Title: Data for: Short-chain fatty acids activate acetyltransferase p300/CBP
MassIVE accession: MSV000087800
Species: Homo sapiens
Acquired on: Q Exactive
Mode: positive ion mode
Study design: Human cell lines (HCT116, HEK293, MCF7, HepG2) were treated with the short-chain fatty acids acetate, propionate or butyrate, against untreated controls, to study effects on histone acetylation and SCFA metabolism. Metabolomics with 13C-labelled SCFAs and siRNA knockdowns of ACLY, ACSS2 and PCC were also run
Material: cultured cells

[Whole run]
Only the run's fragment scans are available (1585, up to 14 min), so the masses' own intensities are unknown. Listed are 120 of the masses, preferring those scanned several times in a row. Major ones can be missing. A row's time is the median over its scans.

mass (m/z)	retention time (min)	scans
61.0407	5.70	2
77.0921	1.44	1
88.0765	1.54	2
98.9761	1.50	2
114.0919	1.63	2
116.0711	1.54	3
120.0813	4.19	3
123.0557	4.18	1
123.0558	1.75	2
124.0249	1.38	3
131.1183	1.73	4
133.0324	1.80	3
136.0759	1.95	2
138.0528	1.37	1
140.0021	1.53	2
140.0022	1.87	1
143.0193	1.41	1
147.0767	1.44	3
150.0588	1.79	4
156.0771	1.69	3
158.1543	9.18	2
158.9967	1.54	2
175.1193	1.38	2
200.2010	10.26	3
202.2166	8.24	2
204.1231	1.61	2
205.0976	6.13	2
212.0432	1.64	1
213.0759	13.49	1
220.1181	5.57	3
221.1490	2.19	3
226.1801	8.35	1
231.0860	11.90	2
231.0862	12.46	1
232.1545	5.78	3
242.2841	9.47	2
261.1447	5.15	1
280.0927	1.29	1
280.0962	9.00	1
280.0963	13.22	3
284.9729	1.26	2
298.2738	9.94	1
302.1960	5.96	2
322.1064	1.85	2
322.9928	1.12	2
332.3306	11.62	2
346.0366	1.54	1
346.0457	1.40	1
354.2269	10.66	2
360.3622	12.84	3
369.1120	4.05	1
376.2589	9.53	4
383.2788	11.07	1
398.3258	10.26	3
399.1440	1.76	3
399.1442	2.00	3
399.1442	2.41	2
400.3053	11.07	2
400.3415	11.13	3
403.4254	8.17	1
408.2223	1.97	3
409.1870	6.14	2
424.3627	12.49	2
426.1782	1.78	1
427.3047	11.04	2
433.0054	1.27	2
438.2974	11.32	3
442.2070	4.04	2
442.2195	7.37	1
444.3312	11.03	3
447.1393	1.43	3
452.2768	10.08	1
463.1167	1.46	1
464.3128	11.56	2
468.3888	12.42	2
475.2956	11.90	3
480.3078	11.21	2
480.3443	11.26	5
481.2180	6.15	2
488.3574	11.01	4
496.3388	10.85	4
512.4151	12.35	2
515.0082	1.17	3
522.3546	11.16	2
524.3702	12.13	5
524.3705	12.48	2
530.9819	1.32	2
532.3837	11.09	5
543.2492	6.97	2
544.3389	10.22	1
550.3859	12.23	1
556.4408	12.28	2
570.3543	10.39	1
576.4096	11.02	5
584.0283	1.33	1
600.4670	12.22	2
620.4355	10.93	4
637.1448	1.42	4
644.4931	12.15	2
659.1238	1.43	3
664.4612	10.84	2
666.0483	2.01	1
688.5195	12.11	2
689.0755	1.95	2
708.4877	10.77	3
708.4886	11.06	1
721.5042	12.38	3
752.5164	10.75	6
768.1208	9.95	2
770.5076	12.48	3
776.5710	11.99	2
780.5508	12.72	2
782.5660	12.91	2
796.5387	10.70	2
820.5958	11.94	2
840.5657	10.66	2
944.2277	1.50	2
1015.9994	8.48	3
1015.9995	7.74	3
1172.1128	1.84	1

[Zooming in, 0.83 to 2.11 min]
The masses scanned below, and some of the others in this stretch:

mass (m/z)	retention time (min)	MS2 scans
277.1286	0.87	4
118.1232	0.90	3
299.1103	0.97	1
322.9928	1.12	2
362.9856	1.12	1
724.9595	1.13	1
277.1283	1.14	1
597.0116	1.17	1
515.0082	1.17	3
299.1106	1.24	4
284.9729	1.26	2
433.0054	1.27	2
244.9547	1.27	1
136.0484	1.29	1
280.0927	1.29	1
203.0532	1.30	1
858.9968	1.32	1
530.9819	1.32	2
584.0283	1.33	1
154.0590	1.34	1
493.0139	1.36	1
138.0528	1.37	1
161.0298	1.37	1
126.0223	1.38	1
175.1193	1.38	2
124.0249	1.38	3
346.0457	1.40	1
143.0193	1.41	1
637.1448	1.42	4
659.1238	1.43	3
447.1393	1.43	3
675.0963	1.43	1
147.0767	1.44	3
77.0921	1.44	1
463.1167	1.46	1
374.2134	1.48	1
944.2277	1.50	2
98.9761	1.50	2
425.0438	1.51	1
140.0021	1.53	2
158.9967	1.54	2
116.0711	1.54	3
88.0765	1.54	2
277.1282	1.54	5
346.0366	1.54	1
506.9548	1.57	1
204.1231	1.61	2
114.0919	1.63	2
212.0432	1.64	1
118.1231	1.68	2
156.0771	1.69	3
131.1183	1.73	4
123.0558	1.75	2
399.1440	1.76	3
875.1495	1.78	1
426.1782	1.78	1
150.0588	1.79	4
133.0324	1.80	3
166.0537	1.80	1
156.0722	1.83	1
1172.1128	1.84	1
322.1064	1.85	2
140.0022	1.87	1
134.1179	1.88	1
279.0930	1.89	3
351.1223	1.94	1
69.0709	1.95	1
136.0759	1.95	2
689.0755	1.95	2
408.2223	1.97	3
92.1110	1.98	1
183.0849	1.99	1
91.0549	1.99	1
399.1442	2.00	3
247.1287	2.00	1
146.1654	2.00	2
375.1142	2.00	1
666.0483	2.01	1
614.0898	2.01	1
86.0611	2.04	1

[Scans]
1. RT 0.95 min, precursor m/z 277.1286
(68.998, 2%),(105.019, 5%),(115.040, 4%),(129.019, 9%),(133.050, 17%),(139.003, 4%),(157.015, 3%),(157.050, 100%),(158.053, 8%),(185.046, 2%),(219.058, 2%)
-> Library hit: Triethyl citrate; C12H20O7; [M+H]+; CCOC(=O)CC(O)(CC(=O)OCC)C(=O)OCC.

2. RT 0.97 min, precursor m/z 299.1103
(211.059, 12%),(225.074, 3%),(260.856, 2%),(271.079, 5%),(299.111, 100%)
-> Triethyl citrate, CCOC(=O)CC(O)(CC(=O)OCC)C(=O)OCC or a close isomer (C12H20O7, [M+Na]+).
Structure candidates for C12H20O7 [M+Na]+, most likely first:
  Triethyl citrate, CCOC(=O)CC(O)(CC(=O)OCC)C(=O)OCC, p=46%
  something else, p=54%

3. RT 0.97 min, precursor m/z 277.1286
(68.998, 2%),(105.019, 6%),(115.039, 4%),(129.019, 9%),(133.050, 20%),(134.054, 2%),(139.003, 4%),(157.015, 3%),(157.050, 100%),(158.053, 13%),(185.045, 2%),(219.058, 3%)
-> Neutral formula C12H20O7 ([M+H]+); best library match Triethyl citrate, SMILES CCOC(=O)CC(O)(CC(=O)OCC)C(=O)OCC.

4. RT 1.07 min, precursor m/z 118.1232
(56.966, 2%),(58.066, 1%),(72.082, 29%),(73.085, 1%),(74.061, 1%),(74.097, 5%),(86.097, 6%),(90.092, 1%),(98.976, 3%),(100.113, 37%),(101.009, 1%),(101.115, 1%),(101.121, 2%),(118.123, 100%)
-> N,N-Diethylethanolamine, CCN(CC)CCO; C6H15NO, [M+H]+. No standard was run.
Structure candidates for C6H15NO [M+H]+, most likely first:
  N,N-Diethylethanolamine, CCN(CC)CCO, p=98%
  something else, p=2%

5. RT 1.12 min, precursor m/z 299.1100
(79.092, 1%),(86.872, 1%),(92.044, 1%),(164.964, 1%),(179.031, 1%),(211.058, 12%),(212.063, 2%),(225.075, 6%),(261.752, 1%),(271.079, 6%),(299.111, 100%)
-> Triethyl citrate, CCOC(=O)CC(O)(CC(=O)OCC)C(=O)OCC or a close isomer (C12H20O7, [M+Na]+).
Structure candidates for C12H20O7 [M+Na]+, most likely first:
  Triethyl citrate, CCOC(=O)CC(O)(CC(=O)OCC)C(=O)OCC, p=45%
  something else, p=55%

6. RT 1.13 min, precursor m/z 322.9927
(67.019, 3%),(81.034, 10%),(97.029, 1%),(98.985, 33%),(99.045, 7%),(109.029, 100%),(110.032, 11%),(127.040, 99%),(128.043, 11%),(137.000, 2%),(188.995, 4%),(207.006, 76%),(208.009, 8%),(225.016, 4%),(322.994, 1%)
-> Ion formula C6H13O11P2+; adduct and structure open.

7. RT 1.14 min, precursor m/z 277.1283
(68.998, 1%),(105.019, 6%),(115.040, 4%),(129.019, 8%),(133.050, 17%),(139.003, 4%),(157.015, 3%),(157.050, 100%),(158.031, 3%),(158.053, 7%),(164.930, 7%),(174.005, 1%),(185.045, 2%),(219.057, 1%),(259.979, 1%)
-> Putatively Triethyl citrate (C12H20O7, [M+H]+): CCOC(=O)CC(O)(CC(=O)OCC)C(=O)OCC

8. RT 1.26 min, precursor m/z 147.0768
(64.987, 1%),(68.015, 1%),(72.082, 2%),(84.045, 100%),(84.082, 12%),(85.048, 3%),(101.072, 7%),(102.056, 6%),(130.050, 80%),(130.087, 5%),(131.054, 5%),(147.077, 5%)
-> Neutral formula C5H10N2O3 ([M+H]+); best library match Glutamine, SMILES N=C(O)CCC(N)C(=O)O. Isomers are not excluded.

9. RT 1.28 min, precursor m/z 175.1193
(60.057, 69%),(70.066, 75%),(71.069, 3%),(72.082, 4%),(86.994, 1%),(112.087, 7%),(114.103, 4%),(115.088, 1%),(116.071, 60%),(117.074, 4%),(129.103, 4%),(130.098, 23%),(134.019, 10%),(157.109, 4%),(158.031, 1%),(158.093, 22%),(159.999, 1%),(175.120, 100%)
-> [M+H]+ of Arginine (C6H14N4O2); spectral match. N=C(N)NCCCC(N)C(=O)O Isomers are not excluded.

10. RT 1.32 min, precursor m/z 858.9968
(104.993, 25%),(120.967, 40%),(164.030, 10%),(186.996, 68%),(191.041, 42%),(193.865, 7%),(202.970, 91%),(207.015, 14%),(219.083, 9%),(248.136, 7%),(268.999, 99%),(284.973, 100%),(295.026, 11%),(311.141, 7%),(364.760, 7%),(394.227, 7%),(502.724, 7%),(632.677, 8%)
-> Reads as salt cluster ion (C20H30O20Na10K+).

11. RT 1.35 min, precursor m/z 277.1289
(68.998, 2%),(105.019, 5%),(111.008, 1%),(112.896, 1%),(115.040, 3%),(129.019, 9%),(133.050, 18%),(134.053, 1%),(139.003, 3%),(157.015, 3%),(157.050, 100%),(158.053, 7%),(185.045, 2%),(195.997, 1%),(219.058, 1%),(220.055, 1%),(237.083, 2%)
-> [M+H]+ of Triethyl citrate (C12H20O7); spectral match. CCOC(=O)CC(O)(CC(=O)OCC)C(=O)OCC

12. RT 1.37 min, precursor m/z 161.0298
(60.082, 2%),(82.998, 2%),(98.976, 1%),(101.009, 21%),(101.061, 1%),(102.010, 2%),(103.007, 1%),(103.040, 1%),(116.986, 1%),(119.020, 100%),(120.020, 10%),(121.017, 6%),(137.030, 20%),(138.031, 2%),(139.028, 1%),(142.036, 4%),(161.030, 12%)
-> Reads as magnesium adduct ion (MgC4H9O5+).

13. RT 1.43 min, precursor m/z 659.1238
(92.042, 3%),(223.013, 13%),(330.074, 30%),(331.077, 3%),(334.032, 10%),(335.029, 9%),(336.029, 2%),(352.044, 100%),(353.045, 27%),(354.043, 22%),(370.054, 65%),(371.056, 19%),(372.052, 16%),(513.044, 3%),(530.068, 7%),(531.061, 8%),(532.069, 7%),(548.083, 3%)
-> Tentative formulas, best first: C30H27O17+ 0.55. If right, neutral C30H26O17, [M+H]+. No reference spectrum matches.

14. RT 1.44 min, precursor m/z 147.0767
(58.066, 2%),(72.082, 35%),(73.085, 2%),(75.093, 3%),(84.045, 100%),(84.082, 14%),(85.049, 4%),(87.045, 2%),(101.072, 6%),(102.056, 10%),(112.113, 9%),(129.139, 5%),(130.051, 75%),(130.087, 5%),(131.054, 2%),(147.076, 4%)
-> Level 2: Glutamine | C5H10N2O3 | [M+H]+ | O=C(O)C(N)CCC(=N)O No standard was run, so an isomer is possible.

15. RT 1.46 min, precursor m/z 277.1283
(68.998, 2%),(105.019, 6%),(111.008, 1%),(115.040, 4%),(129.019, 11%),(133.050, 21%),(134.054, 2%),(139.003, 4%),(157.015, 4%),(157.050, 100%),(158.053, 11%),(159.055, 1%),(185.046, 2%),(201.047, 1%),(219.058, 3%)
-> Level 2: Triethyl citrate | C12H20O7 | [M+H]+ | CCOC(=O)CC(O)(CC(=O)OCC)C(=O)OCC

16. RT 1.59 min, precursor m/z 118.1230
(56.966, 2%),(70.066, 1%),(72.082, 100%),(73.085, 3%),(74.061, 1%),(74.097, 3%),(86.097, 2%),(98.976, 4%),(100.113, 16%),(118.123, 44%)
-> Neutral losses: H2O to 100.113, C2H6O to 72.082. Likely N,N-Diethylethanolamine, CCN(CC)CCO (C6H15NO, [M+H]+).
Structure candidates for C6H15NO [M+H]+, most likely first:
  N,N-Diethylethanolamine, CCN(CC)CCO, p=78%
  something else, p=22%

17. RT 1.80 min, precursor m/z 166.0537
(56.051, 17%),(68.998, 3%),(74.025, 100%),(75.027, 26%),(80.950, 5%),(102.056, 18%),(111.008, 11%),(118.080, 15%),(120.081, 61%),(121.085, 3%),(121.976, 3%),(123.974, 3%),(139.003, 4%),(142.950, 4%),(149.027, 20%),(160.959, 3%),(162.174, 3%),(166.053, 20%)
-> Neutral losses: NH3 to 149.027. Likely Methionine sulfoxide, C[S+]([O-])CCC(N)C(=O)O (C5H11NO3S, [M+H]+). Class: Carboxylic acids and derivatives.
Structure candidates for C5H11NO3S [M+H]+, most likely first:
  Methionine sulfoxide, C[S+]([O-])CCC(N)C(=O)O, p=84%
  something else, p=16%

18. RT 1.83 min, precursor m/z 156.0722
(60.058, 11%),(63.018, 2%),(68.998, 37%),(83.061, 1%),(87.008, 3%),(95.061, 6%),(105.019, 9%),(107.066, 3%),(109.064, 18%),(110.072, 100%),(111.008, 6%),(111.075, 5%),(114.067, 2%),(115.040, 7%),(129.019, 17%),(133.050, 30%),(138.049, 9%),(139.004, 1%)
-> By mass alone: 95.061 C5H7N2+. Formula: undetermined. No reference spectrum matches.

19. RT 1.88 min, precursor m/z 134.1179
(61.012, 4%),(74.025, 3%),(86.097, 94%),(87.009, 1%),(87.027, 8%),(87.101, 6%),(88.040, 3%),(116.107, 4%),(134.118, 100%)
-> By mass alone: 86.097 C5H12N+. Tentative formulas, best first: C6H16NO2+ 0.78. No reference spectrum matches.

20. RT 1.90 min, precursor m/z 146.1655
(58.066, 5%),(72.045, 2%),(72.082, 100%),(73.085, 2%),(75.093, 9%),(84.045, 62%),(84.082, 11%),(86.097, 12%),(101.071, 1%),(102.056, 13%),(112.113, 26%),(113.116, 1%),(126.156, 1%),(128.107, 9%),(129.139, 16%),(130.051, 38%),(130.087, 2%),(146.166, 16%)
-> Neutral losses: NH3 to 129.139. spermidine, NCCCCNCCCN; C7H19N3, [M+H]+. No standard was run. Some main peaks are unassigned, so the spectrum may be mixed.

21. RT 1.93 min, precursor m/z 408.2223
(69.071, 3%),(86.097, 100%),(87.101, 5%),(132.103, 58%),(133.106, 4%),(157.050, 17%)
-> By mass alone: 86.097 C5H12N+. Tentative formulas, best first: C18H34NO9+ 0.62; C22H34NO4S+ 0.10. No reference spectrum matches.

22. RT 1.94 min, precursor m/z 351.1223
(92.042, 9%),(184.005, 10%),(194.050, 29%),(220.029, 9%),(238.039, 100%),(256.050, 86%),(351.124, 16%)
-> Tentative formulas, best first: C13H23N2O7S+ 0.30. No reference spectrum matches.

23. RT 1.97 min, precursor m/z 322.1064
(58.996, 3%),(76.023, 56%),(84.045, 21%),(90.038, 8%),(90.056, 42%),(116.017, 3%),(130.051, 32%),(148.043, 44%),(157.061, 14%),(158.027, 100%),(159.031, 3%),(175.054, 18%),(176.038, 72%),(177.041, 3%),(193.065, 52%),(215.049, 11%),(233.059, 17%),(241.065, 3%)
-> Neutral losses: C5H7NO3 to 193.065. Tentatively homoglutathione, NC(CCC(=O)NC(CS)C(=O)NCCC(=O)O)C(=O)O (C11H19N3O6S, [M+H]+).
Structure candidates for C11H19N3O6S [M+H]+, most likely first:
  homoglutathione, NC(CCC(=O)NC(CS)C(=O)NCCC(=O)O)C(=O)O, p=51%
  something else, p=49%

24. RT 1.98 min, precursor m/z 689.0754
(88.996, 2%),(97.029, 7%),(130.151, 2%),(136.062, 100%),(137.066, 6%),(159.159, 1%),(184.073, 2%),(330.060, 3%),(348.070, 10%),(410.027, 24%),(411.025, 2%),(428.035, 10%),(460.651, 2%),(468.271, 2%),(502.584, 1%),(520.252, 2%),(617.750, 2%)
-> Tentative formulas, best first: C20H27N4O19P2+ 0.27. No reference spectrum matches.

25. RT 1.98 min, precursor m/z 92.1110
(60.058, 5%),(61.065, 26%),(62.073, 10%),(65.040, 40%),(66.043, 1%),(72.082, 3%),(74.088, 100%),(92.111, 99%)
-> Formula: undetermined. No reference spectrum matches.

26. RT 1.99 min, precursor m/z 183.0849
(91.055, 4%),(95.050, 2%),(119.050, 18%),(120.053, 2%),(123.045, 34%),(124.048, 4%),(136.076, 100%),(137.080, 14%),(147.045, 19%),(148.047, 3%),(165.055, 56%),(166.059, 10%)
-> Likely Tyrosine, NC(Cc1ccc(O)cc1)C(=O)O (C9H11NO3, [M+H]+). What was isolated is the M+1 isotope of that ion.

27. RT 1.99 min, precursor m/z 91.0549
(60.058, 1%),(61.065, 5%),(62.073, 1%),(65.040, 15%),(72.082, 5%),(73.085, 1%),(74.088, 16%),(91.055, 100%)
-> Ion formula probably C7H7+. May be an in-source fragment.

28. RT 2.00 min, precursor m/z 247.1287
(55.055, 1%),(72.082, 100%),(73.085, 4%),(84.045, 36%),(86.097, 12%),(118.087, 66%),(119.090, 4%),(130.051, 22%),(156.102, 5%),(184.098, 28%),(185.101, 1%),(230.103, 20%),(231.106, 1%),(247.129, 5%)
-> Neutral losses: NH3 to 230.103, C5H7NO3 to 118.087. Likely gamma-glutamylvaline, CC(C)C(NC(=O)CCC(N)C(=O)O)C(=O)O (C10H18N2O5, [M+H]+). Class: Carboxylic acids and derivatives.
Structure candidates for C10H18N2O5 [M+H]+, most likely first:
  gamma-glutamylvaline, CC(C)C(NC(=O)CCC(N)C(=O)O)C(=O)O, p=71%
  2-amino-5-[[(1S)-1-carboxybutyl]amino]-5-oxopentanoic acid, CCCC(NC(=O)CCC(N)C(=O)O)C(=O)O, p=4%
  something else, p=25%

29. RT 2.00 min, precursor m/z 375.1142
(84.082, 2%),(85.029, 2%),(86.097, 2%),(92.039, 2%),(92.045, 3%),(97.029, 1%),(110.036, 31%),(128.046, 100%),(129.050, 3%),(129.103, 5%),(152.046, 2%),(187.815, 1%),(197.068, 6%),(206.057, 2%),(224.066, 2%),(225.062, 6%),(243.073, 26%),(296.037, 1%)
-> Neutral losses: C5H8O4 to 243.073. Likely Nc1c(C(=O)NC(CC(=O)O)C(=O)O)ncn1C1OC(CO)C(O)C1O (C13H18N4O9, [M+H]+).
Structure candidates for C13H18N4O9 [M+H]+, most likely first:
  Nc1c(C(=O)NC(CC(=O)O)C(=O)O)ncn1C1OC(CO)C(O)C1O, p=73%
  something else, p=27%

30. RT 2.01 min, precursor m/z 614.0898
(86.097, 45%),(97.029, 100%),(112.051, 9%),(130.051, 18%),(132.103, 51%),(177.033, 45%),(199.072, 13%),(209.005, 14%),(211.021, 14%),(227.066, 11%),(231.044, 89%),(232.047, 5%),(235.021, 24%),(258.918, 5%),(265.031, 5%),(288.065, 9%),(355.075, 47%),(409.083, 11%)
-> By mass alone: 130.051 C5H8NO3+, 86.097 C5H12N+. Formula: undetermined. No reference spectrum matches.

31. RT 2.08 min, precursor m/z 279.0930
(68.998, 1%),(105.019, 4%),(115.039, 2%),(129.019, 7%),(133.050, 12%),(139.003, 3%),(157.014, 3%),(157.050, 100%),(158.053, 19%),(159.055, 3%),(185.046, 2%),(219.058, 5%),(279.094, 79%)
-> Ion formula probably C18H16OP+. Some main peaks are unassigned, so the spectrum may be mixed.

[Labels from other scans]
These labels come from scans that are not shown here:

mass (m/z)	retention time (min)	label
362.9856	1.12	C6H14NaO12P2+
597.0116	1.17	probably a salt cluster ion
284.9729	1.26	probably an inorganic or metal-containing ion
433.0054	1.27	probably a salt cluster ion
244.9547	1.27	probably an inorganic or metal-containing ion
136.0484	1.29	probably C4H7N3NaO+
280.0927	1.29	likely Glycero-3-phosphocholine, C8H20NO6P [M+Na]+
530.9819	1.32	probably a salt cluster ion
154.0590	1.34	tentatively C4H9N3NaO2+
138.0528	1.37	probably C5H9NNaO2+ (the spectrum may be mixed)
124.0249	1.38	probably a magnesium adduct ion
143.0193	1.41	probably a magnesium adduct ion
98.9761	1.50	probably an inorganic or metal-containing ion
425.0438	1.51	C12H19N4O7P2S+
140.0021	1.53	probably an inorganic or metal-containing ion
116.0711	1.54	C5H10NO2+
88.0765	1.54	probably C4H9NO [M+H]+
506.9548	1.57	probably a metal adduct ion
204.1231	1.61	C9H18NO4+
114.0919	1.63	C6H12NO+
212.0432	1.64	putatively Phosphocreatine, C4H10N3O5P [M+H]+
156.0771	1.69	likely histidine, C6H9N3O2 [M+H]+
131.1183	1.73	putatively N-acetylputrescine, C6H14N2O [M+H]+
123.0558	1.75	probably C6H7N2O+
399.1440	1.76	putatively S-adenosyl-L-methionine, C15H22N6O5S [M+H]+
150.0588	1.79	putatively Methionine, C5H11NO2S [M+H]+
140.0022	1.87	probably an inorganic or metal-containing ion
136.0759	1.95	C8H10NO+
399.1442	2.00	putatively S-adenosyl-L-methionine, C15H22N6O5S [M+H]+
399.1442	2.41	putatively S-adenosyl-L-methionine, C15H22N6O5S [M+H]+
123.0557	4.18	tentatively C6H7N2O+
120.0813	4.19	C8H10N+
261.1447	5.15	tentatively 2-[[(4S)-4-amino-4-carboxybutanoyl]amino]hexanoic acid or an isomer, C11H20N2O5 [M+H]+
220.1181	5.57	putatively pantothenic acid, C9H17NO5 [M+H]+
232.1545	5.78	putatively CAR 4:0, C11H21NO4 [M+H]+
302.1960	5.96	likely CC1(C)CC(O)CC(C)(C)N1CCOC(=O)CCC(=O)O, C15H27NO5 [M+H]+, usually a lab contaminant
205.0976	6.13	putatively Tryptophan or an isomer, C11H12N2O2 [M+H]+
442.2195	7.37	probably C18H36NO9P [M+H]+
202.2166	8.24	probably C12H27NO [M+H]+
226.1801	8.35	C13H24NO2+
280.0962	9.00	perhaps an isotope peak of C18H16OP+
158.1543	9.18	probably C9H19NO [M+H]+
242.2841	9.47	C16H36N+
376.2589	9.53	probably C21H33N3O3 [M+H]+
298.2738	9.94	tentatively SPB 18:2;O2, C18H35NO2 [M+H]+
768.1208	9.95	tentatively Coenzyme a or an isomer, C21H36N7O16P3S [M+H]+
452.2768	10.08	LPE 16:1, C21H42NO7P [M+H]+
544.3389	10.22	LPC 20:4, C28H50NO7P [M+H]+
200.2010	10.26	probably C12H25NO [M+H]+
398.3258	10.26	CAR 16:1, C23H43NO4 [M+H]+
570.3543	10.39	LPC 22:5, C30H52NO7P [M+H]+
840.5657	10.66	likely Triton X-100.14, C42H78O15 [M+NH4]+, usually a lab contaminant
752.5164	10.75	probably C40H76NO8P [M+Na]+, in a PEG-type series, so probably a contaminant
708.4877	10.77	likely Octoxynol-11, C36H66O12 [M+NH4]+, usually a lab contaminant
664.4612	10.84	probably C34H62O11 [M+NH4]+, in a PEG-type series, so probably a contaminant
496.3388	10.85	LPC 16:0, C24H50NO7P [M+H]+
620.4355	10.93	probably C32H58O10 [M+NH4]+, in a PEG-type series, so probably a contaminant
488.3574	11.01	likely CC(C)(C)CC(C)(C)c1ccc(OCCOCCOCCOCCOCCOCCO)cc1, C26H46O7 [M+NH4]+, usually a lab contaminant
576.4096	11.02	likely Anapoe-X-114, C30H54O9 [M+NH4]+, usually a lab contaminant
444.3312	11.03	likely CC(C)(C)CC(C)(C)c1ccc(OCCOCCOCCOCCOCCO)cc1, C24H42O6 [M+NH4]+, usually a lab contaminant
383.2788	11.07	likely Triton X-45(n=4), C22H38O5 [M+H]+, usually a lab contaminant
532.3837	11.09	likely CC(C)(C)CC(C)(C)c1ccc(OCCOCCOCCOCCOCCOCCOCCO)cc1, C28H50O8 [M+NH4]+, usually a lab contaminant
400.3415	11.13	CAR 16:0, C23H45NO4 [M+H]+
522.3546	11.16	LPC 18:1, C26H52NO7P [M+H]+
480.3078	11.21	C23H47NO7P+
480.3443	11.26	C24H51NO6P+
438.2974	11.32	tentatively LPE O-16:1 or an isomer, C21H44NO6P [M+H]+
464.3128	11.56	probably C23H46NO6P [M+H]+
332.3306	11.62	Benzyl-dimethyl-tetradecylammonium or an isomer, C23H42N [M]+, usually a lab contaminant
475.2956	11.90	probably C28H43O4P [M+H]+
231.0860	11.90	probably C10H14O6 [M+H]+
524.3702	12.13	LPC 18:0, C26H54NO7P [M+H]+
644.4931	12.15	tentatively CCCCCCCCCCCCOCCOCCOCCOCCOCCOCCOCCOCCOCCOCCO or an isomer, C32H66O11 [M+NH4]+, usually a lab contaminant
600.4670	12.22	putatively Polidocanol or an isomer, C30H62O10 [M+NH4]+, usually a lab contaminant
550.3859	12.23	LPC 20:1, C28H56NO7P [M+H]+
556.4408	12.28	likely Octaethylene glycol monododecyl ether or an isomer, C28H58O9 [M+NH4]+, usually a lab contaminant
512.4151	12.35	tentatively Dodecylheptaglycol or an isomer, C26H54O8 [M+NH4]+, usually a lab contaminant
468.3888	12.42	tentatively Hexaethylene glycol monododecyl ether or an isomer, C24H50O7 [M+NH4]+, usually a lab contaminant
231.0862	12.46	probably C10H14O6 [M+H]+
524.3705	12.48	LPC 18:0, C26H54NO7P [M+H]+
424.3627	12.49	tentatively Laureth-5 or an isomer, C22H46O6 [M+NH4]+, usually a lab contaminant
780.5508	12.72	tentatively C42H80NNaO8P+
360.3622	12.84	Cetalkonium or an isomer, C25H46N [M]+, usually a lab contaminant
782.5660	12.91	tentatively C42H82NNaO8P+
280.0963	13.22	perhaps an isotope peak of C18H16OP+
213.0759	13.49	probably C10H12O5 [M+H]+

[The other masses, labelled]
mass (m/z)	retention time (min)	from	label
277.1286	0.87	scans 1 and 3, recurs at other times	putatively Triethyl citrate, C12H20O7 [M+H]+, usually a lab contaminant (perhaps background, or a peak's tail)
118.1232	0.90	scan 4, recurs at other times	N,N-Diethylethanolamine, C6H15NO [M+H]+, usually a lab contaminant (perhaps background, or a peak's tail)
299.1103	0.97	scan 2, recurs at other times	Triethyl citrate or an isomer, C12H20O7 [M+Na]+, usually a lab contaminant (perhaps background, or a peak's tail)
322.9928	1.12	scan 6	C6H13O11P2+
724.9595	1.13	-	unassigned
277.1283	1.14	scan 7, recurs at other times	putatively Triethyl citrate, C12H20O7 [M+H]+, usually a lab contaminant (perhaps background, or a peak's tail)
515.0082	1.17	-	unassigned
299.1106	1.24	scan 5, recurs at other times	Triethyl citrate or an isomer, C12H20O7 [M+Na]+, usually a lab contaminant (perhaps background, or a peak's tail)
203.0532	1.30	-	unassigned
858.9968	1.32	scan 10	probably a salt cluster ion
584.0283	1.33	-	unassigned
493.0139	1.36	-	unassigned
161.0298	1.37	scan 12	probably a magnesium adduct ion
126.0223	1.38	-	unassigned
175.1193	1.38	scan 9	putatively Arginine, C6H14N4O2 [M+H]+
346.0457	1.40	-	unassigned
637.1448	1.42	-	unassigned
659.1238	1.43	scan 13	unassigned
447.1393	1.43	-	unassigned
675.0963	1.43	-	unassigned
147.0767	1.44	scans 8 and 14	putatively Glutamine, C5H10N2O3 [M+H]+
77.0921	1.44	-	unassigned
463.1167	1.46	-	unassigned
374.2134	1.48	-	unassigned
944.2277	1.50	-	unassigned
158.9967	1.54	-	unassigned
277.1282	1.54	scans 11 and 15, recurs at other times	putatively Triethyl citrate, C12H20O7 [M+H]+, usually a lab contaminant (perhaps background, or a peak's tail)
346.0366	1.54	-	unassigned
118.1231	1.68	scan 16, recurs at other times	likely N,N-Diethylethanolamine, C6H15NO [M+H]+, usually a lab contaminant (perhaps background, or a peak's tail)
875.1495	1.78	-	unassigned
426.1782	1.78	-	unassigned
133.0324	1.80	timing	probably [M+H-NH3]+ of the molecule that gives 150.0588 (putatively Methionine)
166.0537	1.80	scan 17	likely Methionine sulfoxide, C5H11NO3S [M+H]+
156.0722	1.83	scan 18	unassigned
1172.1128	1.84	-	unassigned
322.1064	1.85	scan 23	tentatively homoglutathione, C11H19N3O6S [M+H]+
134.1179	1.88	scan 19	unassigned
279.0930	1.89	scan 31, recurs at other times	tentatively C18H16OP+ (the spectrum may be mixed) (perhaps background, or a peak's tail)
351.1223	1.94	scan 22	unassigned
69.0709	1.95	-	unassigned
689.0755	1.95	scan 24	unassigned
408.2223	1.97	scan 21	unassigned
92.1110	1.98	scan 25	unassigned
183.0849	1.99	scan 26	perhaps an isotope peak of C9H12NO3+
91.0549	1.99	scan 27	tentatively C7H7+
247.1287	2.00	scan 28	likely gamma-glutamylvaline, C10H18N2O5 [M+H]+
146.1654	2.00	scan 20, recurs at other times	likely spermidine, C7H19N3 [M+H]+ (the spectrum may be mixed) (perhaps background, or a peak's tail)
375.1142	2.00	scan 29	likely Nc1c(C(=O)NC(CC(=O)O)C(=O)O)ncn1C1OC(CO)C(O)C1O, C13H18N4O9 [M+H]+
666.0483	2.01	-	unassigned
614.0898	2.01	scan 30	unassigned
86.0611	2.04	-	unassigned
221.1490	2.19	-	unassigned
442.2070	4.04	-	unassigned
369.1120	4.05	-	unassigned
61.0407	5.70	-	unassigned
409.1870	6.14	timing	probably [2M+H]+ of the molecule that gives 205.0976 (putatively Tryptophan or an isomer)
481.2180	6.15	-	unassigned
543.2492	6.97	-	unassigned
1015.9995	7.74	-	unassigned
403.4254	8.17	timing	probably [2M+H]+ of the molecule that gives 202.2166 (C12H27NO)
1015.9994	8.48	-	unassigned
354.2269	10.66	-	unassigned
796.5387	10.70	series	likely a PEG-type polymer or detergent, in a series 44.026 Da apart in neutral mass
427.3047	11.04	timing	probably [M+H]+ of the molecule that gives 444.3312 (likely CC(C)(C)CC(C)(C)c1ccc(OCCOCCOCCOCCOCCO)cc1), usually a lab contaminant
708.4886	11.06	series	likely a PEG-type polymer or detergent, in a series 44.026 Da apart in neutral mass
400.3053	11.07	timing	probably [M+NH4]+ of the molecule that gives 383.2788 (likely Triton X-45(n=4)), usually a lab contaminant
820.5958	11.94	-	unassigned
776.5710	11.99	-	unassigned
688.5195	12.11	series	likely a PEG-type polymer or detergent, in a series 44.026 Da apart in neutral mass
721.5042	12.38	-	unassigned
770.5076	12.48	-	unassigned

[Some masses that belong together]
- At 1.79 min, 2 masses probably come from one molecule, putatively Methionine (C5H11NO2S): 150.0588 [M+H]+ and 133.0324 [M+H-NH3]+.
- At 6.13 min, 2 masses probably come from one molecule, putatively Tryptophan or an isomer (C11H12N2O2): 205.0976 [M+H]+ and 409.1870 [2M+H]+.
- At 8.24 min, 2 masses probably come from one molecule, C12H27NO: 202.2166 [M+H]+ and 403.4254 [2M+H]+.
- At 11.03 min, 2 masses probably come from one molecule, likely CC(C)(C)CC(C)(C)c1ccc(OCCOCCOCCOCCOCCO)cc1 (C24H42O6), usually a lab contaminant: 444.3312 [M+NH4]+ and 427.3047 [M+H]+.
- At 11.07 min, 2 masses probably come from one molecule, likely Triton X-45(n=4) (C22H38O5), usually a lab contaminant: 383.2788 [M+H]+ and 400.3053 [M+NH4]+.